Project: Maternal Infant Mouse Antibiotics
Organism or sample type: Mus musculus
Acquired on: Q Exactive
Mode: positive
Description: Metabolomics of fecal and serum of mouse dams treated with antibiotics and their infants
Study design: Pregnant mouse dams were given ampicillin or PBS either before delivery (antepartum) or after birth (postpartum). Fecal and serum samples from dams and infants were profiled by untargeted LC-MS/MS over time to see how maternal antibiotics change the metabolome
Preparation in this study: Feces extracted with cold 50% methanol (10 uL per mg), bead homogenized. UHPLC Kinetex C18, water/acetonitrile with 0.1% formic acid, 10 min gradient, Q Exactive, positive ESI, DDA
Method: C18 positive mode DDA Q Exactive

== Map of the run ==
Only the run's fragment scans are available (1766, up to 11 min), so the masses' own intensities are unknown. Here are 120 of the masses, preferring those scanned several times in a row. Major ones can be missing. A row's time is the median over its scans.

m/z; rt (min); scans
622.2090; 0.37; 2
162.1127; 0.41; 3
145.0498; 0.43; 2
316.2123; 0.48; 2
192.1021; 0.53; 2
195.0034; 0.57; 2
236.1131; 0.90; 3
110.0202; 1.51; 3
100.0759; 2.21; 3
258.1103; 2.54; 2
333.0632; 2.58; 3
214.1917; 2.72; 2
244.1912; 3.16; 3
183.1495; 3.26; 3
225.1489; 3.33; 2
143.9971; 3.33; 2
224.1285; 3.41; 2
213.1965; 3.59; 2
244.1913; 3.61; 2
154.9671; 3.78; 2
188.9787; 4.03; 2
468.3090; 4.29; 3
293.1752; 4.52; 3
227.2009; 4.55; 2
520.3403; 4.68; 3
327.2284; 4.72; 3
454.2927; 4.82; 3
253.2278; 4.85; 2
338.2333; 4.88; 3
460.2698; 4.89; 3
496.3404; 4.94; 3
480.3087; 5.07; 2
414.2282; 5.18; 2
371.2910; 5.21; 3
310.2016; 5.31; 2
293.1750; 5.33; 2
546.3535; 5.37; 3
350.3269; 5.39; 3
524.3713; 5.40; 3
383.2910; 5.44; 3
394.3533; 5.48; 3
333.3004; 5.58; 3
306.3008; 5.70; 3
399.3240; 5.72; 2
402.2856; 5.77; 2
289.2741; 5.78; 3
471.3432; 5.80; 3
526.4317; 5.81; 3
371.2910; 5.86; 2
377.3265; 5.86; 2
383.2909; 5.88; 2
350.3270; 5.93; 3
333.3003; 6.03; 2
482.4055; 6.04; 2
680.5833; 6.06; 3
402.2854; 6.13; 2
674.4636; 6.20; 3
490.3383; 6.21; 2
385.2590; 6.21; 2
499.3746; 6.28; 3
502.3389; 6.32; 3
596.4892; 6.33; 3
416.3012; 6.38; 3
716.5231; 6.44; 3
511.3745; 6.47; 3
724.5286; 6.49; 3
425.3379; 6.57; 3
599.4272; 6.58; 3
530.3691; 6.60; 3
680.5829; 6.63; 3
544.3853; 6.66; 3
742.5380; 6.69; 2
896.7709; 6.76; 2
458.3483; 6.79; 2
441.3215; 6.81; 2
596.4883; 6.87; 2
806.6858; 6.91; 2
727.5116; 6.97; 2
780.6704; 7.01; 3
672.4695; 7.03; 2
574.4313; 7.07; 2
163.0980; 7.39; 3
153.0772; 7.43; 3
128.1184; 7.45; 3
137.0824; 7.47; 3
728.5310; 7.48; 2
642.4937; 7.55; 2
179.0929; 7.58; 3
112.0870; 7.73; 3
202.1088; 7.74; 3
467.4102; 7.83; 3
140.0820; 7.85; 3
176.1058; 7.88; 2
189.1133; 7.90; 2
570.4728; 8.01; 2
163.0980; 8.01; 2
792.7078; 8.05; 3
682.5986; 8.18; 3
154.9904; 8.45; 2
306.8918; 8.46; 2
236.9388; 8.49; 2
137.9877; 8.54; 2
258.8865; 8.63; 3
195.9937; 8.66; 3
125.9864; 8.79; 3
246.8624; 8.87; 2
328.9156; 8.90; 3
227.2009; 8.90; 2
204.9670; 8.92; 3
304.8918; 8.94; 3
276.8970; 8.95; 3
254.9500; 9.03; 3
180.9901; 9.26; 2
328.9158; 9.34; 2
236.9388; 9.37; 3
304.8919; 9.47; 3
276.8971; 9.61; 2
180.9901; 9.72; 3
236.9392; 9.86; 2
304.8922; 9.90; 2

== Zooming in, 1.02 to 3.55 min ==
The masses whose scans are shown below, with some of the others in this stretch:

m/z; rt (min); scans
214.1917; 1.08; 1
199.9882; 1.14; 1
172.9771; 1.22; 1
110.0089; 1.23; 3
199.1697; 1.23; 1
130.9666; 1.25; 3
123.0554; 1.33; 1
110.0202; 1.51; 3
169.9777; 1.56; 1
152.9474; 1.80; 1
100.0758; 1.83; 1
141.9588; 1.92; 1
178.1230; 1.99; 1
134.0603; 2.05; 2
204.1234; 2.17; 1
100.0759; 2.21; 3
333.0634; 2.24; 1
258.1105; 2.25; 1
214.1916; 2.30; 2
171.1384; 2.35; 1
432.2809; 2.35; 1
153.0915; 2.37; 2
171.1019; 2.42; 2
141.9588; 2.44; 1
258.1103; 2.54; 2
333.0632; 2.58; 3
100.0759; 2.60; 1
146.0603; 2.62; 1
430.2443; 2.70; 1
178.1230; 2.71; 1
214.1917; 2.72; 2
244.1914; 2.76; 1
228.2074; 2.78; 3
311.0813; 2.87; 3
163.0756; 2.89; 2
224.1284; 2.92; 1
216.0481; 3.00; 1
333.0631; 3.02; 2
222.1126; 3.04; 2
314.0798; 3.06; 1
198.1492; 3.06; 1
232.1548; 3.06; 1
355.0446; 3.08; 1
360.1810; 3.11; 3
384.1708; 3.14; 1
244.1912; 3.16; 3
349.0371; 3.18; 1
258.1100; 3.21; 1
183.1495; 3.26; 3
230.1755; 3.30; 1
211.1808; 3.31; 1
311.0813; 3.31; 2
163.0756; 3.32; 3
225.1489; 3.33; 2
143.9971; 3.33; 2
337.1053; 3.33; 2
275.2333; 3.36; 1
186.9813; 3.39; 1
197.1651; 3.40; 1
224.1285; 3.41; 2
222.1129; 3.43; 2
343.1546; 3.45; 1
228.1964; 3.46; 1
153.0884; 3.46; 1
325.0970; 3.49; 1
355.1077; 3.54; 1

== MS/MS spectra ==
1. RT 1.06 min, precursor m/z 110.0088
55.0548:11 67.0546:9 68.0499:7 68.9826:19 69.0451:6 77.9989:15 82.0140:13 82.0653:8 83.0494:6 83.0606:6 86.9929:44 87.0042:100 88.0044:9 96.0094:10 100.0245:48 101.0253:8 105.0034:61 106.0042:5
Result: Likely magnesium adduct ion: MgC3H4NO2+.

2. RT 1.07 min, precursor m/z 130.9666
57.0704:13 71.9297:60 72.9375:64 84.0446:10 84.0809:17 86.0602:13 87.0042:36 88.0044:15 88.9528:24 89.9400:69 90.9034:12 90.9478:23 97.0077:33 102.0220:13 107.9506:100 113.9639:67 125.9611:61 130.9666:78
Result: Likely iron adduct ion: FeC2H5NO2+.

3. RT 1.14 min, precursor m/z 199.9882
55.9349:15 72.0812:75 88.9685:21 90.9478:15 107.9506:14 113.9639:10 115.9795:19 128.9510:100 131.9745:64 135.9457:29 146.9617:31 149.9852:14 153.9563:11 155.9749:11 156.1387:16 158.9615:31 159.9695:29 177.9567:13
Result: Likely inorganic or metal-containing ion.

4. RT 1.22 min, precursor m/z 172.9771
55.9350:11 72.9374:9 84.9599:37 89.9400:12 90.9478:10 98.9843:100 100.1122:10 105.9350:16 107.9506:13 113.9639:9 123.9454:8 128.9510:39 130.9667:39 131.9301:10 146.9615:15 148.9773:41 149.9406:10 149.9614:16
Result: Likely inorganic or metal-containing ion.

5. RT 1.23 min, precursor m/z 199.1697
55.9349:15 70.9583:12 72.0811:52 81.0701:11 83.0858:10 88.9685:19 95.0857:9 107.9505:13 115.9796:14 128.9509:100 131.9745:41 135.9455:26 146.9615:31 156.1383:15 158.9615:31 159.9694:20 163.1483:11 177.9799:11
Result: C12H23O2+; most likely C12H22O2 as [M+H]+. No structure assigned. Much of the strong signal is not assigned to this ion.

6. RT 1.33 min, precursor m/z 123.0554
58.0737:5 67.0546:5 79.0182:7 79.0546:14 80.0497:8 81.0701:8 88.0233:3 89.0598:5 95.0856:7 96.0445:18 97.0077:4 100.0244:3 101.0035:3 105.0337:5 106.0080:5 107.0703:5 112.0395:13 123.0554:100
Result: [M+H]+ of C6H6N2O, probably Nicotinamide, NC(=O)c1cccnc1.

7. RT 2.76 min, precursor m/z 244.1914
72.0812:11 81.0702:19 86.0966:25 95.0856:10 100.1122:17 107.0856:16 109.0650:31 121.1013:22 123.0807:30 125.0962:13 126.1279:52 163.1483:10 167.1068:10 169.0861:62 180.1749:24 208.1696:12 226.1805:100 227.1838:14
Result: The ion is C13H26NO3+.
Peaks:
- m/z 226.1805 C13H24NO2+ loss of H2O
- m/z 208.1696 C13H22NO+ loss of 2 H2O
- m/z 180.1749 C12H22N+ loss of CH2O2 + H2O
- m/z 167.1068 C10H15O2+
- m/z 163.1483 C12H19+
- m/z 125.0962 C8H13O+ loss of C5H13NO2
- m/z 123.0807 C8H11O+
- m/z 121.1013 C9H13+
- m/z 109.0650 C7H9O+
- m/z 107.0856 C8H11+
- m/z 95.0856 C7H11+ loss of C6H15NO3
- m/z 81.0702 C6H9+ loss of C7H17NO3

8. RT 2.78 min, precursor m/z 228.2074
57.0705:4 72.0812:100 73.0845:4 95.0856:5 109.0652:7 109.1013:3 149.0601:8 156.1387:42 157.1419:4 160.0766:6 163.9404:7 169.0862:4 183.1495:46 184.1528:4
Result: The ion is C12H26N3O+.
Peaks:
- m/z 183.1495 C10H19N2O+ loss of C2H7N
- m/z 156.1387 C9H18NO+ loss of C3H8N2
- m/z 109.0652 C7H9O+
- m/z 95.0856 C7H11+ loss of C5H15N3O
- m/z 72.0812 C4H10N+ loss of C8H16N2O

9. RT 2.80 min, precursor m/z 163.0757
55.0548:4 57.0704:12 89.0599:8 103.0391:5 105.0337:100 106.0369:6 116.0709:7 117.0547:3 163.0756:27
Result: The ion is C10H11O2+.
Ranked candidates for C10H10O2 [M+H]+:
- Benzoylacetone, CC(=O)CC(=O)c1ccccc1 (48%)
- Allyl benzoate, C=CCOC(=O)c1ccccc1 (10%)
- something else (42%)
Peaks:
- m/z 163.0756 C10H11O2+ precursor
- m/z 105.0337 C7H5O+ loss of C3H6O
- m/z 55.0548 C4H7+ loss of C6H4O2

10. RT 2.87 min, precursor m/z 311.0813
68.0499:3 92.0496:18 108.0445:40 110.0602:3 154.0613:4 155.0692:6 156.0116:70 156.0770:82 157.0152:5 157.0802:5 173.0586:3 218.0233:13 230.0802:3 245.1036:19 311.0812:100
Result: C12H14N4O4S, seen as [M+H]+. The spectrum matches Sulfadimethoxine, COc1cc(NS(=O)(=O)c2ccc(N)cc2)nc(OC)n1 (MSI level 2). The spectrum does not separate it from Sulfadoxine (COc1ncnc(NS(=O)(=O)c2ccc(N)cc2)c1OC).
Peaks:
- m/z 311.0812 C12H15N4O4S+ precursor
- m/z 245.1036 C12H13N4O2+ loss of H2O2S
- m/z 218.0233 C6H8N3O4S+ loss of C6H7N
- m/z 156.0770 C6H10N3O2+ loss of C6H5NO2S
- m/z 156.0116 C6H6NO2S+ loss of C6H9N3O2
- m/z 154.0613 C6H8N3O2+ loss of C6H7NO2S
- m/z 110.0602 C6H8NO+
- m/z 108.0445 C6H6NO+
- m/z 92.0496 C6H6N+

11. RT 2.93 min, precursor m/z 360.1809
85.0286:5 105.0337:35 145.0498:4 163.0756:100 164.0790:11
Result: The ion is C20H26NO5+. Class: Benzene and substituted derivatives.
Peaks:
- m/z 163.0756 C10H11O2+ loss of C10H15NO3
- m/z 105.0337 C7H5O+
- m/z 85.0286 C4H5O2+

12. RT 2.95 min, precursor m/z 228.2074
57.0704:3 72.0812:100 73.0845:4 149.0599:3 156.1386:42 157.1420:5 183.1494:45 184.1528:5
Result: The ion is C12H26N3O+.
Peaks:
- m/z 183.1494 C10H19N2O+ loss of C2H7N
- m/z 156.1386 C9H18NO+ loss of C3H8N2
- m/z 72.0812 C4H10N+ loss of C8H16N2O

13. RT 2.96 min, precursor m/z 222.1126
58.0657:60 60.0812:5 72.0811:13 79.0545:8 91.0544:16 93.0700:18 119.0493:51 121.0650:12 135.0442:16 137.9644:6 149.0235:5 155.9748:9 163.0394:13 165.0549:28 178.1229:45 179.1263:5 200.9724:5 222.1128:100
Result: The ion is C12H16NO3+.
Peaks:
- m/z 222.1128 C12H16NO3+ precursor
- m/z 178.1229 C11H16NO+ loss of CO2
- m/z 165.0549 C9H9O3+ loss of C3H7N
- m/z 163.0394 C9H7O3+ loss of C3H9N
- m/z 149.0235 C8H5O3+ loss of C4H11N
- m/z 135.0442 C8H7O2+ loss of C4H9NO
- m/z 121.0650 C8H9O+ loss of C4H7NO2
- m/z 119.0493 C8H7O+ loss of C4H9NO2
- m/z 93.0700 C7H9+ loss of C5H7NO3
- m/z 91.0544 C7H7+ loss of C5H9NO3
- m/z 79.0545 C6H7+ loss of C6H9NO3
- m/z 72.0811 C4H10N+ loss of C8H6O3
- m/z 60.0812 C3H10N+ loss of C9H6O3
- m/z 58.0657 C3H8N+ loss of C9H8O3

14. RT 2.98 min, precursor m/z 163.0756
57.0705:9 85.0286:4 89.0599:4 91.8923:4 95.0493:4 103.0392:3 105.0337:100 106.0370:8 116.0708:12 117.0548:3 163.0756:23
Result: The ion is C10H11O2+.
Ranked candidates for C10H10O2 [M+H]+:
- Benzoylacetone, CC(=O)CC(=O)c1ccccc1 (48%)
- Allyl benzoate, C=CCOC(=O)c1ccccc1 (10%)
- something else (42%)
Peaks:
- m/z 163.0756 C10H11O2+ precursor
- m/z 105.0337 C7H5O+ loss of C3H6O
- m/z 85.0286 C4H5O2+ loss of C6H6

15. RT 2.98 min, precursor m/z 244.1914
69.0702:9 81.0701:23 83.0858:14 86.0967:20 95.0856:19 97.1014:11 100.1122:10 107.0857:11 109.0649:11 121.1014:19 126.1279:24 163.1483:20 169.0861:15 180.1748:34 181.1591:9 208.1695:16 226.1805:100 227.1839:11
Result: C13H26NO3+; most likely C13H25NO3 as [M+H]+. No structure assigned.
Peaks:
- m/z 226.1805 C13H24NO2+ loss of H2O
- m/z 208.1695 C13H22NO+ loss of 2 H2O
- m/z 181.1591 C12H21O+ loss of CH5NO2
- m/z 180.1748 C12H22N+ loss of CH2O2 + H2O
- m/z 163.1483 C12H19+
- m/z 126.1279 C8H16N+ loss of C5H10O3
- m/z 121.1014 C9H13+
- m/z 109.0649 C7H9O+
- m/z 107.0857 C8H11+
- m/z 100.1122 C6H14N+ loss of C7H12O3
- m/z 97.1014 C7H13+ loss of C6H13NO3
- m/z 95.0856 C7H11+ loss of C6H15NO3
- m/z 86.0967 C5H12N+ loss of C8H14O3
- m/z 83.0858 C6H11+ loss of C7H15NO3
- m/z 81.0701 C6H9+ loss of C7H17NO3
- m/z 69.0702 C5H9+ loss of C8H17NO3

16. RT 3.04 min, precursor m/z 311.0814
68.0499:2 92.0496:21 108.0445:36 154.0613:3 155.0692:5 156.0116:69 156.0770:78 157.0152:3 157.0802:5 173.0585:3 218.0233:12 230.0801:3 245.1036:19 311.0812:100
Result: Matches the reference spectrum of Sulfadimethoxine. Formula C12H14N4O4S, ion [M+H]+, structure COc1cc(NS(=O)(=O)c2ccc(N)cc2)nc(OC)n1. The isomer Sulfadoxine (COc1ncnc(NS(=O)(=O)c2ccc(N)cc2)c1OC) fits about as well.
Peaks:
- m/z 311.0812 C12H15N4O4S+ precursor
- m/z 245.1036 C12H13N4O2+ loss of H2O2S
- m/z 218.0233 C6H8N3O4S+ loss of C6H7N
- m/z 156.0770 C6H10N3O2+ loss of C6H5NO2S
- m/z 156.0116 C6H6NO2S+ loss of C6H9N3O2
- m/z 154.0613 C6H8N3O2+ loss of C6H7NO2S
- m/z 108.0445 C6H6NO+
- m/z 92.0496 C6H6N+

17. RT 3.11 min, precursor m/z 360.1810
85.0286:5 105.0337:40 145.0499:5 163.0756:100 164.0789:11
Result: The ion is C20H26NO5+.
Peaks:
- m/z 163.0756 C10H11O2+ loss of C10H15NO3
- m/z 145.0499 C6H9O4+
- m/z 105.0337 C7H5O+
- m/z 85.0286 C4H5O2+

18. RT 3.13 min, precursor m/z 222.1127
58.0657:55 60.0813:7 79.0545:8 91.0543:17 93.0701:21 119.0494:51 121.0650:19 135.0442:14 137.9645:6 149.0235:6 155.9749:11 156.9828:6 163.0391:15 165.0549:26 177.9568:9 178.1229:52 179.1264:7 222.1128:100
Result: The ion is C12H16NO3+.
Peaks:
- m/z 222.1128 C12H16NO3+ precursor
- m/z 178.1229 C11H16NO+ loss of CO2
- m/z 165.0549 C9H9O3+ loss of C3H7N
- m/z 163.0391 C9H7O3+ loss of C3H9N
- m/z 149.0235 C8H5O3+ loss of C4H11N
- m/z 135.0442 C8H7O2+ loss of C4H9NO
- m/z 121.0650 C8H9O+ loss of C4H7NO2
- m/z 119.0494 C8H7O+ loss of C4H9NO2
- m/z 93.0701 C7H9+ loss of C5H7NO3
- m/z 91.0543 C7H7+ loss of C5H9NO3
- m/z 79.0545 C6H7+ loss of C6H9NO3
- m/z 60.0813 C3H10N+ loss of C9H6O3
- m/z 58.0657 C3H8N+ loss of C9H8O3

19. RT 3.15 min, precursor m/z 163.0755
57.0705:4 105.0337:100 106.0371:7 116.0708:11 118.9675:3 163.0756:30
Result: The ion is C10H11O2+. Possibly formed in the source.
Peaks:
- m/z 163.0756 C10H11O2+ precursor
- m/z 105.0337 C7H5O+ loss of C3H6O

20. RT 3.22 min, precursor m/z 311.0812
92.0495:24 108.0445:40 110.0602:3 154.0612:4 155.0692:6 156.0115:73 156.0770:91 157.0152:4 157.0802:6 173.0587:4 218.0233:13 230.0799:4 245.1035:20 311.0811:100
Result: Level 2: Sulfadimethoxine | C12H14N4O4S | [M+H]+ | COc1cc(NS(=O)(=O)c2ccc(N)cc2)nc(OC)n1 Could also be Sulfadoxine (COc1ncnc(NS(=O)(=O)c2ccc(N)cc2)c1OC).
Peaks:
- m/z 311.0811 C12H15N4O4S+ precursor
- m/z 245.1035 C12H13N4O2+ loss of H2O2S
- m/z 218.0233 C6H8N3O4S+ loss of C6H7N
- m/z 156.0770 C6H10N3O2+ loss of C6H5NO2S
- m/z 156.0115 C6H6NO2S+ loss of C6H9N3O2
- m/z 154.0612 C6H8N3O2+ loss of C6H7NO2S
- m/z 110.0602 C6H8NO+
- m/z 108.0445 C6H6NO+
- m/z 92.0495 C6H6N+

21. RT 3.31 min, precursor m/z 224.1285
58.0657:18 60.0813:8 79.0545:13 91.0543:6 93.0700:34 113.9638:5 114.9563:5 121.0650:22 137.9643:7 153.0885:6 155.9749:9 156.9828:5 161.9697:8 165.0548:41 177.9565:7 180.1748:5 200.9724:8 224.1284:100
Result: The ion is C12H18NO3+.
Peaks:
- m/z 224.1284 C12H18NO3+ precursor
- m/z 165.0548 C9H9O3+ loss of C3H9N
- m/z 121.0650 C8H9O+ loss of C4H9NO2
- m/z 93.0700 C7H9+ loss of C5H9NO3
- m/z 91.0543 C7H7+ loss of C5H11NO3
- m/z 79.0545 C6H7+ loss of C6H11NO3
- m/z 60.0813 C3H10N+ loss of C9H8O3
- m/z 58.0657 C3H8N+ loss of C9H10O3

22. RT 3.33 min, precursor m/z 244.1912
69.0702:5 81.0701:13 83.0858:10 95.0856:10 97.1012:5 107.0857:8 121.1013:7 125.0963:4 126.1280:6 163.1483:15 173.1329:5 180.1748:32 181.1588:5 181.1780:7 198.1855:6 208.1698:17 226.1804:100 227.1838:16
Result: C13H26NO3+; most likely C13H25NO3 as [M+H]+. No structure assigned.
Ranked candidates for C13H25NO3 [M+H]+:
- 13-amino-13-oxotridecanoic acid, NC(=O)CCCCCCCCCCCC(=O)O (in silico) (21%)
- something else (79%)
Peaks:
- m/z 226.1804 C13H24NO2+ loss of H2O
- m/z 208.1698 C13H22NO+ loss of 2 H2O
- m/z 198.1855 C12H24NO+ loss of CH2O2
- m/z 181.1588 C12H21O+ loss of CH5NO2
- m/z 180.1748 C12H22N+ loss of CH2O2 + H2O
- m/z 173.1329 C13H17+
- m/z 163.1483 C12H19+
- m/z 126.1280 C8H16N+ loss of C5H10O3
- m/z 125.0963 C8H13O+ loss of C5H13NO2
- m/z 121.1013 C9H13+
- m/z 107.0857 C8H11+
- m/z 97.1012 C7H13+ loss of C6H13NO3
- m/z 95.0856 C7H11+ loss of C6H15NO3
- m/z 83.0858 C6H11+ loss of C7H15NO3
- m/z 81.0701 C6H9+ loss of C7H17NO3
- m/z 69.0702 C5H9+ loss of C8H17NO3

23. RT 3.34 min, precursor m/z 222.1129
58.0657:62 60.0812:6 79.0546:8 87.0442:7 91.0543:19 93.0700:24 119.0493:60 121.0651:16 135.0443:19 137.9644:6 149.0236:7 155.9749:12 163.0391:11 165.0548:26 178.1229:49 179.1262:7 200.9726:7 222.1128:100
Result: The ion is C12H16NO3+.
Peaks:
- m/z 222.1128 C12H16NO3+ precursor
- m/z 178.1229 C11H16NO+ loss of CO2
- m/z 165.0548 C9H9O3+ loss of C3H7N
- m/z 163.0391 C9H7O3+ loss of C3H9N
- m/z 149.0236 C8H5O3+ loss of C4H11N
- m/z 135.0443 C8H7O2+ loss of C4H9NO
- m/z 121.0651 C8H9O+ loss of C4H7NO2
- m/z 119.0493 C8H7O+ loss of C4H9NO2
- m/z 93.0700 C7H9+ loss of C5H7NO3
- m/z 91.0543 C7H7+ loss of C5H9NO3
- m/z 87.0442 C4H7O2+ loss of C8H9NO
- m/z 79.0546 C6H7+ loss of C6H9NO3
- m/z 60.0812 C3H10N+ loss of C9H6O3
- m/z 58.0657 C3H8N+ loss of C9H8O3

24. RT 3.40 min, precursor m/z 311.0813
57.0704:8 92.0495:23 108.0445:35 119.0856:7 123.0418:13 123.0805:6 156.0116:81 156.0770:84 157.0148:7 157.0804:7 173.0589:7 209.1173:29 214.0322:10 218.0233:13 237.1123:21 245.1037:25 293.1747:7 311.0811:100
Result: Level 3: C12H14N4O4S | [M+H]+ | Sulfadimethoxine or isomer | COc1cc(NS(=O)(=O)c2ccc(N)cc2)nc(OC)n1 Ambiguous: Sulfadoxine (COc1ncnc(NS(=O)(=O)c2ccc(N)cc2)c1OC) fits too.
Peaks:
- m/z 311.0811 C12H15N4O4S+ precursor
- m/z 245.1037 C12H13N4O2+ loss of H2O2S
- m/z 218.0233 C6H8N3O4S+ loss of C6H7N
- m/z 156.0770 C6H10N3O2+ loss of C6H5NO2S
- m/z 156.0116 C6H6NO2S+ loss of C6H9N3O2
- m/z 108.0445 C6H6NO+
- m/z 92.0495 C6H6N+

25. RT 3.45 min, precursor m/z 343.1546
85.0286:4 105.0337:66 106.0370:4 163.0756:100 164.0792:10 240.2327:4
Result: The ion is C20H23O5+.
Peaks:
- m/z 163.0756 C10H11O2+ loss of C10H12O3
- m/z 105.0337 C7H5O+

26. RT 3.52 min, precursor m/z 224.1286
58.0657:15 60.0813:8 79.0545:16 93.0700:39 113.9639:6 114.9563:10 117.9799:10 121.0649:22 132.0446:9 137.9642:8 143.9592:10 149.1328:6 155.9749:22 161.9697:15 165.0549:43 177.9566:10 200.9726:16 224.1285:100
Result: The ion is C12H18NO3+.
Peaks:
- m/z 224.1285 C12H18NO3+ precursor
- m/z 165.0549 C9H9O3+ loss of C3H9N
- m/z 149.1328 C11H17+ loss of CHNO3
- m/z 121.0649 C8H9O+ loss of C4H9NO2
- m/z 93.0700 C7H9+ loss of C5H9NO3
- m/z 79.0545 C6H7+ loss of C6H11NO3
- m/z 60.0813 C3H10N+ loss of C9H8O3
- m/z 58.0657 C3H8N+ loss of C9H10O3

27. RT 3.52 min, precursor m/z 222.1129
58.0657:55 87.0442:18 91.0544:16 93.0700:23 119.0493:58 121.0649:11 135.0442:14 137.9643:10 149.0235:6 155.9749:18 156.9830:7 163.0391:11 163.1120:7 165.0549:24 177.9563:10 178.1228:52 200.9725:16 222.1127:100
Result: The ion is C12H16NO3+.
Peaks:
- m/z 222.1127 C12H16NO3+ precursor
- m/z 178.1228 C11H16NO+ loss of CO2
- m/z 165.0549 C9H9O3+ loss of C3H7N
- m/z 163.1120 C11H15O+ loss of CHNO2
- m/z 163.0391 C9H7O3+ loss of C3H9N
- m/z 149.0235 C8H5O3+ loss of C4H11N
- m/z 135.0442 C8H7O2+ loss of C4H9NO
- m/z 121.0649 C8H9O+ loss of C4H7NO2
- m/z 119.0493 C8H7O+ loss of C4H9NO2
- m/z 93.0700 C7H9+ loss of C5H7NO3
- m/z 91.0544 C7H7+ loss of C5H9NO3
- m/z 87.0442 C4H7O2+ loss of C8H9NO
- m/z 58.0657 C3H8N+ loss of C9H8O3

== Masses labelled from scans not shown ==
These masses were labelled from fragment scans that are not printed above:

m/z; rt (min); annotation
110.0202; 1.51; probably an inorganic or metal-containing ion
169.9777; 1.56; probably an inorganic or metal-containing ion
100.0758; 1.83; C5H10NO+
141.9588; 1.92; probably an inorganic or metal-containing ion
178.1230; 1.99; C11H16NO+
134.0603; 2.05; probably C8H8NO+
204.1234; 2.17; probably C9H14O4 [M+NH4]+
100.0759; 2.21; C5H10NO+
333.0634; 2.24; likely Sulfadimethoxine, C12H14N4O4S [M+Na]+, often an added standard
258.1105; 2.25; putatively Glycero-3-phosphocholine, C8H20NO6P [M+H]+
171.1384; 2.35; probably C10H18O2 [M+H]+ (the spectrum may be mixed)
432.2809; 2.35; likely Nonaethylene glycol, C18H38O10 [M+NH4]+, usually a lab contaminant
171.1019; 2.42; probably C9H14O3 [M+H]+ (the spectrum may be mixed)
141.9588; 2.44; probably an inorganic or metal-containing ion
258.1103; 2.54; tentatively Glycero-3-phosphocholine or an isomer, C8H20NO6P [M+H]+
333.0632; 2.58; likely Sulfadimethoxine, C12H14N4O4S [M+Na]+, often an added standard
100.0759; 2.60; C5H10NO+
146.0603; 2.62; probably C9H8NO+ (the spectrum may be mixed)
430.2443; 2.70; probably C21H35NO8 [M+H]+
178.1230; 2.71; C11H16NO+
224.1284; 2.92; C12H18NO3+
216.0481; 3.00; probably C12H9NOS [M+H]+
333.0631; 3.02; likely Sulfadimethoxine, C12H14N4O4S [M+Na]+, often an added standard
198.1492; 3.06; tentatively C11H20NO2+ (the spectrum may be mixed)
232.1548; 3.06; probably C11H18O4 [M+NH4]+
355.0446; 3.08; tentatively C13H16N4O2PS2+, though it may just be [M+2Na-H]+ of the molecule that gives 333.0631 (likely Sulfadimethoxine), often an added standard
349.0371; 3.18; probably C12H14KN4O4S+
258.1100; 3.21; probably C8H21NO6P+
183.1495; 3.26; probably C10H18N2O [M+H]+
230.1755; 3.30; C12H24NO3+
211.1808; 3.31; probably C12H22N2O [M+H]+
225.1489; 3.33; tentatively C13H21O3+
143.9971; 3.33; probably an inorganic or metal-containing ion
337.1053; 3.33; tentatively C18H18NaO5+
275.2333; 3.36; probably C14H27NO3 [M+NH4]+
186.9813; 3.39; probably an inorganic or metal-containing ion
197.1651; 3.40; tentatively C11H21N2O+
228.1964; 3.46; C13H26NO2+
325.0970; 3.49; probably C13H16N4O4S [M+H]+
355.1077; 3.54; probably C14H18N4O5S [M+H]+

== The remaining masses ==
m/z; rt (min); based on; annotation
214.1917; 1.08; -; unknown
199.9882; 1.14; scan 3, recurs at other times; probably an inorganic or metal-containing ion (perhaps background, or a peak's tail)
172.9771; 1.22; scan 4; probably an inorganic or metal-containing ion
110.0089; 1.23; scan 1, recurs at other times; probably a magnesium adduct ion (perhaps background, or a peak's tail)
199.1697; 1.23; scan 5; probably C12H22O2 [M+H]+ (the spectrum may be mixed)
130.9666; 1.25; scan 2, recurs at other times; probably an iron adduct ion (perhaps background, or a peak's tail)
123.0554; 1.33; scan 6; likely Nicotinamide, C6H6N2O [M+H]+
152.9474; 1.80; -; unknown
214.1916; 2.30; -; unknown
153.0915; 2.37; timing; probably [M+H-H2O]+ of the molecule that gives 171.1019 (C9H14O3)
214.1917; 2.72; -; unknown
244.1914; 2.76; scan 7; C13H26NO3+
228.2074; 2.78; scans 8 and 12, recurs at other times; C12H26N3O+ (perhaps background, or a peak's tail)
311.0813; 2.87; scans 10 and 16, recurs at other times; putatively Sulfadimethoxine or an isomer, C12H14N4O4S [M+H]+, often an added standard (perhaps background, or a peak's tail)
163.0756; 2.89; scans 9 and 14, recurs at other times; C10H11O2+ (perhaps background, or a peak's tail)
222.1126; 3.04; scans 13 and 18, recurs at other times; C12H16NO3+ (perhaps background, or a peak's tail)
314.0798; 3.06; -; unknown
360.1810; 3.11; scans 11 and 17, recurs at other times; C20H26NO5+ (perhaps background, or a peak's tail)
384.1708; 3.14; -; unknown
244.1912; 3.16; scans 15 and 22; probably C13H25NO3 [M+H]+
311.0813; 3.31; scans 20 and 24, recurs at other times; putatively Sulfadimethoxine or an isomer, C12H14N4O4S [M+H]+, often an added standard (perhaps background, or a peak's tail)
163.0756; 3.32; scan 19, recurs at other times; C10H11O2+ (perhaps background, or a peak's tail)
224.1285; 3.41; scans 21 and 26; C12H18NO3+
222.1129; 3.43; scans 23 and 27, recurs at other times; C12H16NO3+ (perhaps background, or a peak's tail)
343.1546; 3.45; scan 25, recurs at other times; C20H23O5+ (perhaps background, or a peak's tail)
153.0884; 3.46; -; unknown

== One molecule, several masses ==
- At 2.42 min, 2 masses probably come from one molecule, C9H14O3: 171.1019 [M+H]+ and 153.0915 [M+H-H2O]+.